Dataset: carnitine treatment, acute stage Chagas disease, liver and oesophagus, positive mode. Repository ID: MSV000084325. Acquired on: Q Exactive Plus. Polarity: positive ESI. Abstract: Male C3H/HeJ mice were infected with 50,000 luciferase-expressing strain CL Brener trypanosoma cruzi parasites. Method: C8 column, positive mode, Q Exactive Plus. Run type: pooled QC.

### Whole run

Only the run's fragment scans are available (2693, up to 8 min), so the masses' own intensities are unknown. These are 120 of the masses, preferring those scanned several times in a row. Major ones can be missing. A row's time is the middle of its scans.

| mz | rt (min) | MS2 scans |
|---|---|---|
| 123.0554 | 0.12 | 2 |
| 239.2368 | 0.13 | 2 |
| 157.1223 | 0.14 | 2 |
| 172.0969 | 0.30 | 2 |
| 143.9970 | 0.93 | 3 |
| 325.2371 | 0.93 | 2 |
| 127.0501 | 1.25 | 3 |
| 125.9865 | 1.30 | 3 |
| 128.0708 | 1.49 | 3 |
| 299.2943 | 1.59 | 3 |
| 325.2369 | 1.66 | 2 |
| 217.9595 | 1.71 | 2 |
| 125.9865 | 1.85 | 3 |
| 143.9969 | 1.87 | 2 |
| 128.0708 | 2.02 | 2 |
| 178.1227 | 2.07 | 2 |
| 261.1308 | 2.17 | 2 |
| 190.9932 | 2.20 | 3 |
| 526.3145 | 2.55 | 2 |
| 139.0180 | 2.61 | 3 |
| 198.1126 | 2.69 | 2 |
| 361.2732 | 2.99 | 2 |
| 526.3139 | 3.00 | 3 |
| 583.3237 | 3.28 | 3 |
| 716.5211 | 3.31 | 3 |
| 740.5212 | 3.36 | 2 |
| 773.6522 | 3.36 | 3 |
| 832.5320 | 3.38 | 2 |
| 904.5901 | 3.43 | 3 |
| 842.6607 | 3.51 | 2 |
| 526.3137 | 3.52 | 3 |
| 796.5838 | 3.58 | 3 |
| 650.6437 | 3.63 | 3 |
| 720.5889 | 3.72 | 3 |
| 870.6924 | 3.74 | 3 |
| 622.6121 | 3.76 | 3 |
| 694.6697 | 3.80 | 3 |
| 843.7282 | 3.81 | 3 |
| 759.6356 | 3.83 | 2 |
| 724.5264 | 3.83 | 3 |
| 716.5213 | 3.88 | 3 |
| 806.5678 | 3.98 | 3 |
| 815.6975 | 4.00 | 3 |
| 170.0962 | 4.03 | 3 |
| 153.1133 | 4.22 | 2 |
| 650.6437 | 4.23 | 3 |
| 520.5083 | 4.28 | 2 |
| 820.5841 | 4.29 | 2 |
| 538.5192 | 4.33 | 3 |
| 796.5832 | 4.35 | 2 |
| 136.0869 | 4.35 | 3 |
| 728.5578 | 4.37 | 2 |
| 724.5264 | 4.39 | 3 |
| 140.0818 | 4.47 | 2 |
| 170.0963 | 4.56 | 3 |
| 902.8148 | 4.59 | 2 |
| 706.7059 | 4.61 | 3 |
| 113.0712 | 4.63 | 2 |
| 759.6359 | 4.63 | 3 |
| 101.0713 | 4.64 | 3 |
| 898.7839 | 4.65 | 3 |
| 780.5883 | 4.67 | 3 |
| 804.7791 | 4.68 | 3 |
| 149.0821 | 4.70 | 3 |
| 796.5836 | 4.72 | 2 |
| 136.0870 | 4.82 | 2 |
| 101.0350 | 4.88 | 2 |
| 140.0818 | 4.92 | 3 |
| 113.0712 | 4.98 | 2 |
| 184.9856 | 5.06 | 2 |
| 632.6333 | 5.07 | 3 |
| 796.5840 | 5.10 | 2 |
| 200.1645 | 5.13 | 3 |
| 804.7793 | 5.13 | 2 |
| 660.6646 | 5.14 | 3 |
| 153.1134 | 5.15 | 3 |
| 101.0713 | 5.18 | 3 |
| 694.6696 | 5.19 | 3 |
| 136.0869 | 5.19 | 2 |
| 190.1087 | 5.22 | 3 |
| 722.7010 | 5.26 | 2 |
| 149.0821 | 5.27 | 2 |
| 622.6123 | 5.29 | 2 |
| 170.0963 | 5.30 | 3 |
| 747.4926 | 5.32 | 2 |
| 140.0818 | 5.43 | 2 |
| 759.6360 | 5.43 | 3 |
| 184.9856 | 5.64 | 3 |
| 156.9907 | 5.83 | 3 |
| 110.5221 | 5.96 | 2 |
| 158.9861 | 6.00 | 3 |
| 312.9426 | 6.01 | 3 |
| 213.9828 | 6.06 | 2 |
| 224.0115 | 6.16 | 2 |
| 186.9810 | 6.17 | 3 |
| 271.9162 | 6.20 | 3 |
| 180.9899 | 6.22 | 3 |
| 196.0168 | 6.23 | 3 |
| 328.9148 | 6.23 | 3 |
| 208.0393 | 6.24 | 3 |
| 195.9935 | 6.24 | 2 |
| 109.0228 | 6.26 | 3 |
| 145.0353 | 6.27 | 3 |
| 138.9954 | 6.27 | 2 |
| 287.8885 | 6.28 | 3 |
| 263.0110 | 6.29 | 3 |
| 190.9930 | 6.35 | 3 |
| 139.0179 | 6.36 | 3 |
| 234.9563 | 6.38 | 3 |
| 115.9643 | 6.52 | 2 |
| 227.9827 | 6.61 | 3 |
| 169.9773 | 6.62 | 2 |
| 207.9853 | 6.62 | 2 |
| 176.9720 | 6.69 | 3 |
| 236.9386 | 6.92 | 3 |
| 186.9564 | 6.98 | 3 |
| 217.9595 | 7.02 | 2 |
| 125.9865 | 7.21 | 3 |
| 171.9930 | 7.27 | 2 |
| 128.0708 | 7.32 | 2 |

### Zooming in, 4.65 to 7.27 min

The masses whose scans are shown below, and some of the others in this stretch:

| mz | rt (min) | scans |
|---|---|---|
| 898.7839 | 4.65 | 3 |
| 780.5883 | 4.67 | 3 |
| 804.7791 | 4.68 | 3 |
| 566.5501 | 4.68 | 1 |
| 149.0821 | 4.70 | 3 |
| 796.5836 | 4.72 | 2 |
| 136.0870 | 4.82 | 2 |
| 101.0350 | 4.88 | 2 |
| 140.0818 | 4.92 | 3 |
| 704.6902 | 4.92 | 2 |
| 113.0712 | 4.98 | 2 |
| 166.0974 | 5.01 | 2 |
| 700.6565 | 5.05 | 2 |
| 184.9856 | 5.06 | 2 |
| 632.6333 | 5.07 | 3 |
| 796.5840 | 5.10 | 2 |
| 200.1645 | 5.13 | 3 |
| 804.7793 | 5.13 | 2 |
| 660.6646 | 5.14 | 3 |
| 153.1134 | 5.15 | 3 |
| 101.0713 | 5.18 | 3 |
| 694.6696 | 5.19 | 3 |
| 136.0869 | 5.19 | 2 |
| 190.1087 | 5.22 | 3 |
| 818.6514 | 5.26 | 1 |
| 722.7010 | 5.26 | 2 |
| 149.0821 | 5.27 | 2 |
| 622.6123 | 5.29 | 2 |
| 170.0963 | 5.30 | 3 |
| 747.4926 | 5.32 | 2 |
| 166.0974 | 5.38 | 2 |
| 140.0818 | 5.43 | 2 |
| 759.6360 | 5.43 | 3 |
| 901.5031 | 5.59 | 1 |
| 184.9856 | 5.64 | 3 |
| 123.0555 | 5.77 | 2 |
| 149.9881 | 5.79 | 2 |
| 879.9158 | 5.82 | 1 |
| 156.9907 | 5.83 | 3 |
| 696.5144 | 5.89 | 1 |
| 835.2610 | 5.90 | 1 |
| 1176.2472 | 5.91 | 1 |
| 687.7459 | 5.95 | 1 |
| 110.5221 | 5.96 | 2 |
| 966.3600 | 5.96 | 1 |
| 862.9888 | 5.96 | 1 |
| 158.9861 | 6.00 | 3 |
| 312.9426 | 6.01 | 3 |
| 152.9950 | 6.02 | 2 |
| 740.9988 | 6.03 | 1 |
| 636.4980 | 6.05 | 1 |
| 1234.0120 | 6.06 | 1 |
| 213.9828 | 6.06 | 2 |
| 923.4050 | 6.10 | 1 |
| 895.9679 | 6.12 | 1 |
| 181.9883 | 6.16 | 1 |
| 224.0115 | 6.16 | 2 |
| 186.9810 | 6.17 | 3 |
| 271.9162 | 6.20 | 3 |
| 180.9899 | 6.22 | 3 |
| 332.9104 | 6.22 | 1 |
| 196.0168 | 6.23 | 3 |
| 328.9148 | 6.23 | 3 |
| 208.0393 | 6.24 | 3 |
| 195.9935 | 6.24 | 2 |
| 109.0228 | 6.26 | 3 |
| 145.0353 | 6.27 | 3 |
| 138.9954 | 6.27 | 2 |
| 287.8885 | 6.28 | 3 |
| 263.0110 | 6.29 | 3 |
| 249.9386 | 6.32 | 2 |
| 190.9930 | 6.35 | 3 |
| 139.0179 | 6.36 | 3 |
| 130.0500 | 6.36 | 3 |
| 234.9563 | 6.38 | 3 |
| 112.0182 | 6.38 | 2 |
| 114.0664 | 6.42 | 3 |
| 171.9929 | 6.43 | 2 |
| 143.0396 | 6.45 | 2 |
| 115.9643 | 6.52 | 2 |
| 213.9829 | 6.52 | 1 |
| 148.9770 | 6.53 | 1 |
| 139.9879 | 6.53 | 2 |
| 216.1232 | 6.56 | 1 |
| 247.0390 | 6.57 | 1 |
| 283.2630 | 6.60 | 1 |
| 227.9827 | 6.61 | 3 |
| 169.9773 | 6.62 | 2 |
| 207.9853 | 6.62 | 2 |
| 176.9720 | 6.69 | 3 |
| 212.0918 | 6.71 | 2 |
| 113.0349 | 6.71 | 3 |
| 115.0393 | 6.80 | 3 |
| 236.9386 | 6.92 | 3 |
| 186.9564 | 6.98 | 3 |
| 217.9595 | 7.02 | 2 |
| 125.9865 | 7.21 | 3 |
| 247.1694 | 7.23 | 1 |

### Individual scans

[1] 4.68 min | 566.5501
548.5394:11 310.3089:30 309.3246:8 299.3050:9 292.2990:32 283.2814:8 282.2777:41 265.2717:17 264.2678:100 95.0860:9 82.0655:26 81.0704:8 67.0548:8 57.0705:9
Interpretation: Tentatively the lipid Cer 36:1;O2 (C36H71NO3, [M+H]+).

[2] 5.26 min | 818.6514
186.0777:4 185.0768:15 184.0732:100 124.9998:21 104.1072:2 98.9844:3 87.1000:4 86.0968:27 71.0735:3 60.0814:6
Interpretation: Fragments with one fitting formula: 86.0968 C5H12N+, 60.0814 C3H10N+. No confident formula. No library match.

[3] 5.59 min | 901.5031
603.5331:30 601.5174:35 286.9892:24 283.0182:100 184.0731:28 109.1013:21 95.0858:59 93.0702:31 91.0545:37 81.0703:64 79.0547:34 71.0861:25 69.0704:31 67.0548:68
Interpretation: Fragments with one fitting formula: 109.1013 C8H13+, 95.0858 C7H11+, 93.0702 C7H9+, 91.0545 C7H7+, 81.0703 C6H9+, 79.0547 C6H7+, 71.0861 C5H11+, 69.0704 C5H9+, 67.0548 C5H7+. Often a marker: 91.0545 (benzyl or tropylium); isomers are possible. No confident formula. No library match.

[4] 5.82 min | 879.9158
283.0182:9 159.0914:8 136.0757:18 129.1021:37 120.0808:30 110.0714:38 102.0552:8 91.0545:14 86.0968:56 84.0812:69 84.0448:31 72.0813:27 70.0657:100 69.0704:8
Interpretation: Fragments with one fitting formula: 136.0757 C8H10NO+, 129.1021 C6H13N2O+, 120.0808 C8H10N+, 110.0714 C5H8N3+, 102.0552 C4H8NO2+, 91.0545 C7H7+, 86.0968 C5H12N+, 84.0812 C5H10N+, 84.0448 C4H6NO+, 72.0813 C4H10N+, 70.0657 C4H8N+, 69.0704 C5H9+. Often a marker: 136.0757 (tyrosine immonium), 120.0808 (phenylalanine immonium), 110.0714 (histidine immonium); isomers are possible. No confident formula. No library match.

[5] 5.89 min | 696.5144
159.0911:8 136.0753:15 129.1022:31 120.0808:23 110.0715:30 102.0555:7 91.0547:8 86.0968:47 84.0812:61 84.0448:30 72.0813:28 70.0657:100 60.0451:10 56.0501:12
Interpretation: Fragments with one fitting formula: 129.1022 C6H13N2O+, 120.0808 C8H10N+, 110.0715 C5H8N3+, 102.0555 C4H8NO2+, 91.0547 C7H7+, 86.0968 C5H12N+, 84.0812 C5H10N+, 84.0448 C4H6NO+, 72.0813 C4H10N+, 70.0657 C4H8N+, 56.0501 C3H6N+. Often a marker: 120.0808 (phenylalanine immonium), 110.0715 (histidine immonium), 84.0812 (lysine or pipecolate immonium); isomers are possible. Formula candidates: C38H70N3O8+ 0.36. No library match.

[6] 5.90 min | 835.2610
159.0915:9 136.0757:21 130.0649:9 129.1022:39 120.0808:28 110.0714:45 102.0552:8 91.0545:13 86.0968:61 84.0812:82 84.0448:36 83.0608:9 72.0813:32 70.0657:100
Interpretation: Fragments with one fitting formula: 159.0915 C10H11N2+, 136.0757 C8H10NO+, 130.0649 C9H8N+, 129.1022 C6H13N2O+, 120.0808 C8H10N+, 110.0714 C5H8N3+, 102.0552 C4H8NO2+, 91.0545 C7H7+, 86.0968 C5H12N+, 84.0812 C5H10N+, 84.0448 C4H6NO+, 83.0608 C4H7N2+, 72.0813 C4H10N+, 70.0657 C4H8N+. Often a marker: 136.0757 (tyrosine immonium), 120.0808 (phenylalanine immonium), 110.0714 (histidine immonium); isomers are possible. No confident formula. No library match.

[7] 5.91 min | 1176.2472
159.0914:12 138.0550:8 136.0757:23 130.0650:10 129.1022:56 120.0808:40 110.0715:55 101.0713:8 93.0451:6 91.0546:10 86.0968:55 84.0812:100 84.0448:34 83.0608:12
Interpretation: Fragments with one fitting formula: 138.0550 C7H8NO2+, 136.0757 C8H10NO+, 130.0650 C9H8N+, 129.1022 C6H13N2O+, 120.0808 C8H10N+, 110.0715 C5H8N3+, 101.0713 C4H9N2O+, 93.0451 C5H5N2+, 91.0546 C7H7+, 86.0968 C5H12N+, 84.0812 C5H10N+, 84.0448 C4H6NO+, 83.0608 C4H7N2+. Often a marker: 136.0757 (tyrosine immonium), 120.0808 (phenylalanine immonium), 110.0715 (histidine immonium); isomers are possible. No confident formula. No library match.

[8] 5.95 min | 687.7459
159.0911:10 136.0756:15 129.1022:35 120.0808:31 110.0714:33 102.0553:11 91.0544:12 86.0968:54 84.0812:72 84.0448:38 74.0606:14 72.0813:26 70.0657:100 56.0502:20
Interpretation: Fragments with one fitting formula: 136.0756 C8H10NO+, 129.1022 C6H13N2O+, 120.0808 C8H10N+, 110.0714 C5H8N3+, 102.0553 C4H8NO2+, 91.0544 C7H7+, 86.0968 C5H12N+, 84.0812 C5H10N+, 84.0448 C4H6NO+, 74.0606 C3H8NO+, 72.0813 C4H10N+, 70.0657 C4H8N+. Often a marker: 120.0808 (phenylalanine immonium), 110.0714 (histidine immonium), 86.0968 (leucine or isoleucine immonium); isomers are possible. No confident formula. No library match.

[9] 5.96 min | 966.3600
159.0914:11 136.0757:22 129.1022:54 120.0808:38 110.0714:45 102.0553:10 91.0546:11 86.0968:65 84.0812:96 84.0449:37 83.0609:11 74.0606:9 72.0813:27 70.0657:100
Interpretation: Fragments with one fitting formula: 136.0757 C8H10NO+, 129.1022 C6H13N2O+, 120.0808 C8H10N+, 110.0714 C5H8N3+, 102.0553 C4H8NO2+, 91.0546 C7H7+, 86.0968 C5H12N+, 84.0812 C5H10N+, 84.0449 C4H6NO+, 83.0609 C4H7N2+, 74.0606 C3H8NO+, 72.0813 C4H10N+, 70.0657 C4H8N+. Often a marker: 136.0757 (tyrosine immonium), 120.0808 (phenylalanine immonium), 110.0714 (histidine immonium); isomers are possible. No confident formula. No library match.

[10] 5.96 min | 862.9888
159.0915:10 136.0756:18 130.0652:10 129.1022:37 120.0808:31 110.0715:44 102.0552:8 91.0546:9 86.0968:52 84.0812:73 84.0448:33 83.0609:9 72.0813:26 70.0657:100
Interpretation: Fragments with one fitting formula: 159.0915 C10H11N2+, 136.0756 C8H10NO+, 130.0652 C9H8N+, 129.1022 C6H13N2O+, 120.0808 C8H10N+, 110.0715 C5H8N3+, 102.0552 C4H8NO2+, 91.0546 C7H7+, 86.0968 C5H12N+, 84.0812 C5H10N+, 84.0448 C4H6NO+, 83.0609 C4H7N2+, 72.0813 C4H10N+, 70.0657 C4H8N+. Often a marker: 136.0756 (tyrosine immonium), 120.0808 (phenylalanine immonium), 110.0715 (histidine immonium); isomers are possible. No confident formula. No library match.

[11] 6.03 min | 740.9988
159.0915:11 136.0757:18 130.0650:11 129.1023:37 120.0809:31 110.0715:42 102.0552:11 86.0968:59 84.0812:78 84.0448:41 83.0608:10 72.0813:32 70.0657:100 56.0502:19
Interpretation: Fragments with one fitting formula: 159.0915 C10H11N2+, 136.0757 C8H10NO+, 130.0650 C9H8N+, 129.1023 C6H13N2O+, 120.0809 C8H10N+, 110.0715 C5H8N3+, 102.0552 C4H8NO2+, 86.0968 C5H12N+, 84.0812 C5H10N+, 84.0448 C4H6NO+, 83.0608 C4H7N2+, 72.0813 C4H10N+, 70.0657 C4H8N+. Often a marker: 136.0757 (tyrosine immonium), 120.0809 (phenylalanine immonium), 110.0715 (histidine immonium); isomers are possible. No confident formula. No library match.

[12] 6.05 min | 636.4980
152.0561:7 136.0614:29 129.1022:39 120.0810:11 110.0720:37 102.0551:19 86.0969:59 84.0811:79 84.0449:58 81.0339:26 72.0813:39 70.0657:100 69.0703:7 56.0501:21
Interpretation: Fragments with one fitting formula: 129.1022 C6H13N2O+, 120.0810 C8H10N+, 102.0551 C4H8NO2+, 86.0969 C5H12N+, 84.0811 C5H10N+, 84.0449 C4H6NO+, 81.0339 C5H5O+, 72.0813 C4H10N+, 70.0657 C4H8N+, 69.0703 C5H9+, 56.0501 C3H6N+. Often a marker: 86.0969 (leucine or isoleucine immonium), 84.0811 (lysine or pipecolate immonium), 84.0449 (glutamate or glutamine fragment); isomers are possible. No confident formula. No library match.

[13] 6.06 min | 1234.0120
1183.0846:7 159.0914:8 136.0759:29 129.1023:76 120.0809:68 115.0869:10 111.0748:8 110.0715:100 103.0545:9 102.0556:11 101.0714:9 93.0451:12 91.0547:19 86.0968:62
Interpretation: Fragments with one fitting formula: 136.0759 C8H10NO+, 129.1023 C6H13N2O+, 120.0809 C8H10N+, 115.0869 C5H11N2O+, 110.0715 C5H8N3+, 103.0545 C8H7+, 102.0556 C4H8NO2+, 101.0714 C4H9N2O+, 93.0451 C5H5N2+, 91.0547 C7H7+, 86.0968 C5H12N+. Often a marker: 136.0759 (tyrosine immonium), 120.0809 (phenylalanine immonium), 110.0715 (histidine immonium); isomers are possible. No confident formula. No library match.

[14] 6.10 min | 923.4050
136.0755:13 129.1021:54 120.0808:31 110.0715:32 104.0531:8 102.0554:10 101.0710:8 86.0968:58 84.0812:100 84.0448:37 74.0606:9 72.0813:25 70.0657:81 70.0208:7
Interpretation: Fragments with one fitting formula: 136.0755 C8H10NO+, 129.1021 C6H13N2O+, 120.0808 C8H10N+, 110.0715 C5H8N3+, 102.0554 C4H8NO2+, 101.0710 C4H9N2O+, 86.0968 C5H12N+, 84.0812 C5H10N+, 84.0448 C4H6NO+, 74.0606 C3H8NO+, 72.0813 C4H10N+, 70.0657 C4H8N+. Often a marker: 120.0808 (phenylalanine immonium), 110.0715 (histidine immonium), 86.0968 (leucine or isoleucine immonium); isomers are possible. No confident formula. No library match.

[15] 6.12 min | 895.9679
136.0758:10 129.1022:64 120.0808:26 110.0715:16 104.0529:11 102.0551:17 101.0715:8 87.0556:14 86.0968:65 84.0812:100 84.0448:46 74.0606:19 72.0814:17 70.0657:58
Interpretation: Fragments with one fitting formula: 136.0758 C8H10NO+, 129.1022 C6H13N2O+, 120.0808 C8H10N+, 110.0715 C5H8N3+, 102.0551 C4H8NO2+, 101.0715 C4H9N2O+, 87.0556 C3H7N2O+, 86.0968 C5H12N+, 84.0812 C5H10N+, 84.0448 C4H6NO+, 74.0606 C3H8NO+, 72.0814 C4H10N+, 70.0657 C4H8N+. Often a marker: 120.0808 (phenylalanine immonium), 110.0715 (histidine immonium), 86.0968 (leucine or isoleucine immonium); isomers are possible. No confident formula. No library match.

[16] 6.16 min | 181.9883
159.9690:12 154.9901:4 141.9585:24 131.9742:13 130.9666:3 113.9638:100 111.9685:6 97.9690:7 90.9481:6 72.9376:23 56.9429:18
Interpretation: Likely inorganic or metal-containing ion. Estimated probability 0.80.

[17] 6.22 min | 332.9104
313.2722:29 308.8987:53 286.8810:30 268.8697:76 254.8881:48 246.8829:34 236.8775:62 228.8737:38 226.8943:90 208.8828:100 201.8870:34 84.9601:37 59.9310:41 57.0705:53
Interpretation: Likely inorganic or metal-containing ion. Estimated probability 0.80.

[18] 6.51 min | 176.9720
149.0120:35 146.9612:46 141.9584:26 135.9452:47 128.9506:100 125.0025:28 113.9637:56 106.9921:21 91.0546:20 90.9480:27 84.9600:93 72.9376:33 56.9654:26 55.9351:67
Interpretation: Likely inorganic or metal-containing ion. Estimated probability 0.80.

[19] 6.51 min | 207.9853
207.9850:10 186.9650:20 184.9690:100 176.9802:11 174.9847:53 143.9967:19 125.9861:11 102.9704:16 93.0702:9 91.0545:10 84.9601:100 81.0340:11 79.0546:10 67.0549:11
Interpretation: Likely inorganic or metal-containing ion. This scan alone may not settle the call. Estimated probability 0.78.

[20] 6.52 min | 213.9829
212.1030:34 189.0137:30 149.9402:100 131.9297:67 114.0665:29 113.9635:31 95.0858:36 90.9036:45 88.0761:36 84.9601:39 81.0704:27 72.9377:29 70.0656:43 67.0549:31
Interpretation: Likely inorganic or metal-containing ion. This scan alone may not settle the call. Estimated probability 0.78.

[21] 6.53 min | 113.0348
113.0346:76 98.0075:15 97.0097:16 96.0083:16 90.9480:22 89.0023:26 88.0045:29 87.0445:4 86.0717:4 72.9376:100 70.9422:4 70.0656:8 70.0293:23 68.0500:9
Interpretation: Ion formula C4H5N2O2+; adduct and structure open. Much of the strong signal is not assigned to this ion.

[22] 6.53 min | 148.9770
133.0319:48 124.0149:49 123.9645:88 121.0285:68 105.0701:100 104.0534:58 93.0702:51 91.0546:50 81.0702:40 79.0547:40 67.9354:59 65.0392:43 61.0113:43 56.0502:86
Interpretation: Likely inorganic or metal-containing ion. This scan alone may not settle the call. Estimated probability 0.78.

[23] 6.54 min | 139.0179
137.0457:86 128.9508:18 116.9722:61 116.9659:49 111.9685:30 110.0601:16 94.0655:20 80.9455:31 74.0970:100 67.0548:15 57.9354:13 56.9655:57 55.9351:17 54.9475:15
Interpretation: Likely inorganic or metal-containing ion. This scan alone may not settle the call. Estimated probability 0.78.

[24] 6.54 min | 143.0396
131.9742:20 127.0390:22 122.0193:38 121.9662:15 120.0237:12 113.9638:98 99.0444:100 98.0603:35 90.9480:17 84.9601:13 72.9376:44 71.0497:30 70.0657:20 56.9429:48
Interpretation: Likely inorganic or metal-containing ion. This scan alone may not settle the call. Estimated probability 0.78.

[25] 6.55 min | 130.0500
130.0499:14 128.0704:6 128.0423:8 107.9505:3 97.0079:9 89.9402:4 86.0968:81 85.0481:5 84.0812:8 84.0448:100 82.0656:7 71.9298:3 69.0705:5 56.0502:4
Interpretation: [M+H]+ of C5H7NO3; probably Pyroglutamic acid, O=C1CCC(C(=O)O)N1 or a near isomer. Estimated probability 0.77. Class: Carboxylic acids and derivatives.
Fragment ions: 130.0499 C5H8NO3+ (precursor); 84.0448 C4H6NO+ (loss of CH2O2); 56.0502 C3H6N+ (loss of C2H2O3)
Ranked candidates for C5H7NO3 [M+H]+: Pyroglutamic acid, O=C1CCC(C(=O)O)N1, p=41%; 4-hydroxy-2,3-dihydro-1H-pyrrole-2-carboxylic acid, O=C(O)C1CC(O)=CN1, p=3%; none of these, p=56%

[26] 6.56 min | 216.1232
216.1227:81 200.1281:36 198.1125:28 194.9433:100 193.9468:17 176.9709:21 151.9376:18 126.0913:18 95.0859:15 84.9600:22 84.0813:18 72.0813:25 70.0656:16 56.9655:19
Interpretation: Ion formula C10H18NO4+; adduct and structure open. This scan alone may not settle the call.

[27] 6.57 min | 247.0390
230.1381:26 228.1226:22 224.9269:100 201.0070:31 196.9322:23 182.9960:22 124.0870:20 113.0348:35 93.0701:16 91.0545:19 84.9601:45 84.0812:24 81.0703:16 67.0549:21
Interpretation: Fragments with one fitting formula: 113.0348 C4H5N2O2+, 93.0701 C7H9+, 91.0545 C7H7+, 84.0812 C5H10N+, 81.0703 C6H9+, 67.0549 C5H7+. Often a marker: 91.0545 (benzyl or tropylium), 84.0812 (lysine or pipecolate immonium); isomers are possible. No confident formula. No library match.

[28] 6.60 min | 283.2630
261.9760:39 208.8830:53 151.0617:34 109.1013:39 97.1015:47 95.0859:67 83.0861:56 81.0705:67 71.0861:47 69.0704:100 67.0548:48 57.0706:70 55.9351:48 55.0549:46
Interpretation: Likely formula C18H34O2 ([M+H]+, ion C18H35O2+). Estimated probability 0.82. Class: Fatty Acyls.
Fragment ions: 109.1013 C8H13+; 97.1015 C7H13+; 95.0859 C7H11+; 83.0861 C6H11+; 81.0705 C6H9+; 71.0861 C5H11+; 69.0704 C5H9+; 67.0548 C5H7+; 57.0706 C4H9+; 55.0549 C4H7+

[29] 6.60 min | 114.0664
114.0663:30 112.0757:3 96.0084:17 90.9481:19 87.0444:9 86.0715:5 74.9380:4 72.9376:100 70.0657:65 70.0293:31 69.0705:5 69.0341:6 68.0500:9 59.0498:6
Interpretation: Ion formula probably C4H8N3O+.

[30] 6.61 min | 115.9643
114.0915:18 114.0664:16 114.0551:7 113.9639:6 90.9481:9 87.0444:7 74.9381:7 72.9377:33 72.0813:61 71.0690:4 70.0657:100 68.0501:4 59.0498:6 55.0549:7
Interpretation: No confident formula. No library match.

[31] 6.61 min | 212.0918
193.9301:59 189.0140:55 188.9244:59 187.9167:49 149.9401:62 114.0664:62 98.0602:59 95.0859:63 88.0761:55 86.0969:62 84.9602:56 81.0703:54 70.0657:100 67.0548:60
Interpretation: Ion formula probably C10H14NO4+. Estimated probability 0.89.
Fragment ions: 98.0602 C5H8NO+; 95.0859 C7H11+; 88.0761 C4H10NO+; 81.0703 C6H9+; 70.0657 C4H8N+; 67.0548 C5H7+

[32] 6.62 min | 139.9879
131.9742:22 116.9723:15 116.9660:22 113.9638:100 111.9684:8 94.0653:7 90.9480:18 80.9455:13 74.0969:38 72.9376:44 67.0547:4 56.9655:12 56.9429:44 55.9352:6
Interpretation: Likely inorganic or metal-containing ion. Estimated probability 0.80.

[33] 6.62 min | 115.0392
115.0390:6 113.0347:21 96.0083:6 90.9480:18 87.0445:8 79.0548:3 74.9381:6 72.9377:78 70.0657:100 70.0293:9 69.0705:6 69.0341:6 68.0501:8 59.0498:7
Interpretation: Fragments with one fitting formula: 87.0445 C4H7O2+, 70.0293 C3H4NO+, 69.0341 C4H5O+, 59.0498 C3H7O+. No confident formula. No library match.

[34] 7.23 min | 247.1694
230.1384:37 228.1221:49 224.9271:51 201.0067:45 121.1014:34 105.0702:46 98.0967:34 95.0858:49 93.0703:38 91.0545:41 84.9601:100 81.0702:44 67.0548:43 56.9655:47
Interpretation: Fragments with one fitting formula: 121.1014 C9H13+, 105.0702 C8H9+, 98.0967 C6H12N+, 95.0858 C7H11+, 93.0703 C7H9+, 91.0545 C7H7+, 81.0702 C6H9+, 67.0548 C5H7+. Often a marker: 91.0545 (benzyl or tropylium); isomers are possible. No confident formula. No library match.

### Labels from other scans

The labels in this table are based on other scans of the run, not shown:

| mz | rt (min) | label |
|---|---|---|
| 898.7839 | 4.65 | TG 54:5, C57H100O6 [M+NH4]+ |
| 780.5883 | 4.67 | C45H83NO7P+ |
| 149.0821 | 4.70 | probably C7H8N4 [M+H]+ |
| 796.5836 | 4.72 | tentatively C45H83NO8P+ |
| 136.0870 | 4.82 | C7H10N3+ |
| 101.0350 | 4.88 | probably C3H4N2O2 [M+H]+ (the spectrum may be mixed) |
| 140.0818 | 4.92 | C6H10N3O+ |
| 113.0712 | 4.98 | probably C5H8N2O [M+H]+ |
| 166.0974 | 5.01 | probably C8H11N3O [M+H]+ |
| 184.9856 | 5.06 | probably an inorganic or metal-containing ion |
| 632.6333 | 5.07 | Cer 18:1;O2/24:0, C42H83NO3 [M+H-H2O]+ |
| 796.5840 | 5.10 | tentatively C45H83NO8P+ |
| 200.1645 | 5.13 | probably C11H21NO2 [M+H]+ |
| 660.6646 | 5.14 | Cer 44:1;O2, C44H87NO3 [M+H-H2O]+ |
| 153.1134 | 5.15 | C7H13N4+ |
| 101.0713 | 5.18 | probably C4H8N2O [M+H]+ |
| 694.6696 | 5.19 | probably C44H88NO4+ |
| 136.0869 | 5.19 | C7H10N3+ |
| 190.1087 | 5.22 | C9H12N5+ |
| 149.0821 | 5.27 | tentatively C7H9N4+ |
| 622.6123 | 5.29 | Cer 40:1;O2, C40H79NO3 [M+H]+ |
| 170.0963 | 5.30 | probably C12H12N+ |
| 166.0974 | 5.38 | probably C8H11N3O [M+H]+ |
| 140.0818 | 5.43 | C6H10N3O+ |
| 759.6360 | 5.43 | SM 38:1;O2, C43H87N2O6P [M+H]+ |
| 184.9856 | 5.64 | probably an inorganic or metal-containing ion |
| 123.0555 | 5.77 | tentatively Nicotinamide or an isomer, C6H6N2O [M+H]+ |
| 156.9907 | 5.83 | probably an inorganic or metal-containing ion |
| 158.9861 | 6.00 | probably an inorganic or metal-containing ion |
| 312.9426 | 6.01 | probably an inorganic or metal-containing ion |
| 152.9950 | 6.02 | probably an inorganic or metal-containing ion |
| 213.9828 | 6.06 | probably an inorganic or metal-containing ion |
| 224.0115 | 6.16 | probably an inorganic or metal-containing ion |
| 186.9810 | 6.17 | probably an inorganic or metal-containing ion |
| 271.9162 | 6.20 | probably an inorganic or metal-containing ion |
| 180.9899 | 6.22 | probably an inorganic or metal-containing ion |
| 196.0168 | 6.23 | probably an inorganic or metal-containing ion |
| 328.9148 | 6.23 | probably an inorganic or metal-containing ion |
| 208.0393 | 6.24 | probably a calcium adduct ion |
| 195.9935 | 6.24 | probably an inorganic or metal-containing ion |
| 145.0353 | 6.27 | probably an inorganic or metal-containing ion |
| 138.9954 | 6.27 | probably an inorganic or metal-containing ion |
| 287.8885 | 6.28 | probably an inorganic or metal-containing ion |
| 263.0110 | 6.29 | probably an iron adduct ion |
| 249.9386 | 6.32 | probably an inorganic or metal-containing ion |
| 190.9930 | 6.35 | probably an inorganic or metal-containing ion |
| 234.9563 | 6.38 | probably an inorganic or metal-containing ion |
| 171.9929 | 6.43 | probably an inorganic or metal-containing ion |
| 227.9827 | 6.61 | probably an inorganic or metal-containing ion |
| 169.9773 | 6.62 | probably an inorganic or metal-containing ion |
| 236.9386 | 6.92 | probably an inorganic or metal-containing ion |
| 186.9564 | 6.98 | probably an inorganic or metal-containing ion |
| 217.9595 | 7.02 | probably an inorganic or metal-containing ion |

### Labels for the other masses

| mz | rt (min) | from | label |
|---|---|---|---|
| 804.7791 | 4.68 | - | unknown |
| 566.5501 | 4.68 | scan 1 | tentatively Cer 36:1;O2, C36H71NO3 [M+H]+ |
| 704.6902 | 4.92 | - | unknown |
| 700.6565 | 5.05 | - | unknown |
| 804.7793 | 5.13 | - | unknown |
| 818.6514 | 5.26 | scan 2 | unknown |
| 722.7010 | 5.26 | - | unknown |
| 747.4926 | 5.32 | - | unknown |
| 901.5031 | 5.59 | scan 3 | unknown |
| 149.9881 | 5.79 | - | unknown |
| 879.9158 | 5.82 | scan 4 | unknown |
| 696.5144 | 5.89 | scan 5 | unknown |
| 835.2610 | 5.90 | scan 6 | unknown |
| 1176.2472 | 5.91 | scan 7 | unknown |
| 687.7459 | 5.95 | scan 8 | unknown |
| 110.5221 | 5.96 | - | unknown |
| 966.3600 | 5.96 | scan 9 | unknown |
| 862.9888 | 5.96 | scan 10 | unknown |
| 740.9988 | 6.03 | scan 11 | unknown |
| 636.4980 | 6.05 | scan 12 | unknown |
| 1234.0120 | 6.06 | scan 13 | unknown |
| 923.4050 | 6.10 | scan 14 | unknown |
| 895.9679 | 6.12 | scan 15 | unknown |
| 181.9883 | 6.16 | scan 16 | probably an inorganic or metal-containing ion |
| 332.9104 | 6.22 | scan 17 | probably an inorganic or metal-containing ion |
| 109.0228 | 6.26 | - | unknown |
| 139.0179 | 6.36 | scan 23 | probably an inorganic or metal-containing ion |
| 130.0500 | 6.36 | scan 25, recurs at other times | likely Pyroglutamic acid or an isomer, C5H7NO3 [M+H]+ (perhaps background, or a peak's tail) |
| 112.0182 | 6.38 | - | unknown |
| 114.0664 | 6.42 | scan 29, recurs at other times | tentatively C4H8N3O+ (perhaps background, or a peak's tail) |
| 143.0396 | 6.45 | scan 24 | probably an inorganic or metal-containing ion |
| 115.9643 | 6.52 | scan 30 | unknown |
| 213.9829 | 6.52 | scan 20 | probably an inorganic or metal-containing ion |
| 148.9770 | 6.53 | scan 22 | probably an inorganic or metal-containing ion |
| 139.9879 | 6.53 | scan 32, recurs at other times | probably an inorganic or metal-containing ion (perhaps background, or a peak's tail) |
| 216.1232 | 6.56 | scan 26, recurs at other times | probably C10H18NO4+ (perhaps background, or a peak's tail) |
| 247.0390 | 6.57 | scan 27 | unknown |
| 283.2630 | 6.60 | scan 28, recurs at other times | probably C18H34O2 [M+H]+ (perhaps background, or a peak's tail) |
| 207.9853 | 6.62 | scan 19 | probably an inorganic or metal-containing ion |
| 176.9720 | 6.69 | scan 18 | probably an inorganic or metal-containing ion |
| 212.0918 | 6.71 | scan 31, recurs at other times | tentatively C10H14NO4+ (perhaps background, or a peak's tail) |
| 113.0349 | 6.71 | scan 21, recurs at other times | probably C4H5N2O2+ (the spectrum may be mixed) (perhaps background, or a peak's tail) |
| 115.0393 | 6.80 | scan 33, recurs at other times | unknown (perhaps background, or a peak's tail) |
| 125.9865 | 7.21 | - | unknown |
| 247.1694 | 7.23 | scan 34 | unknown |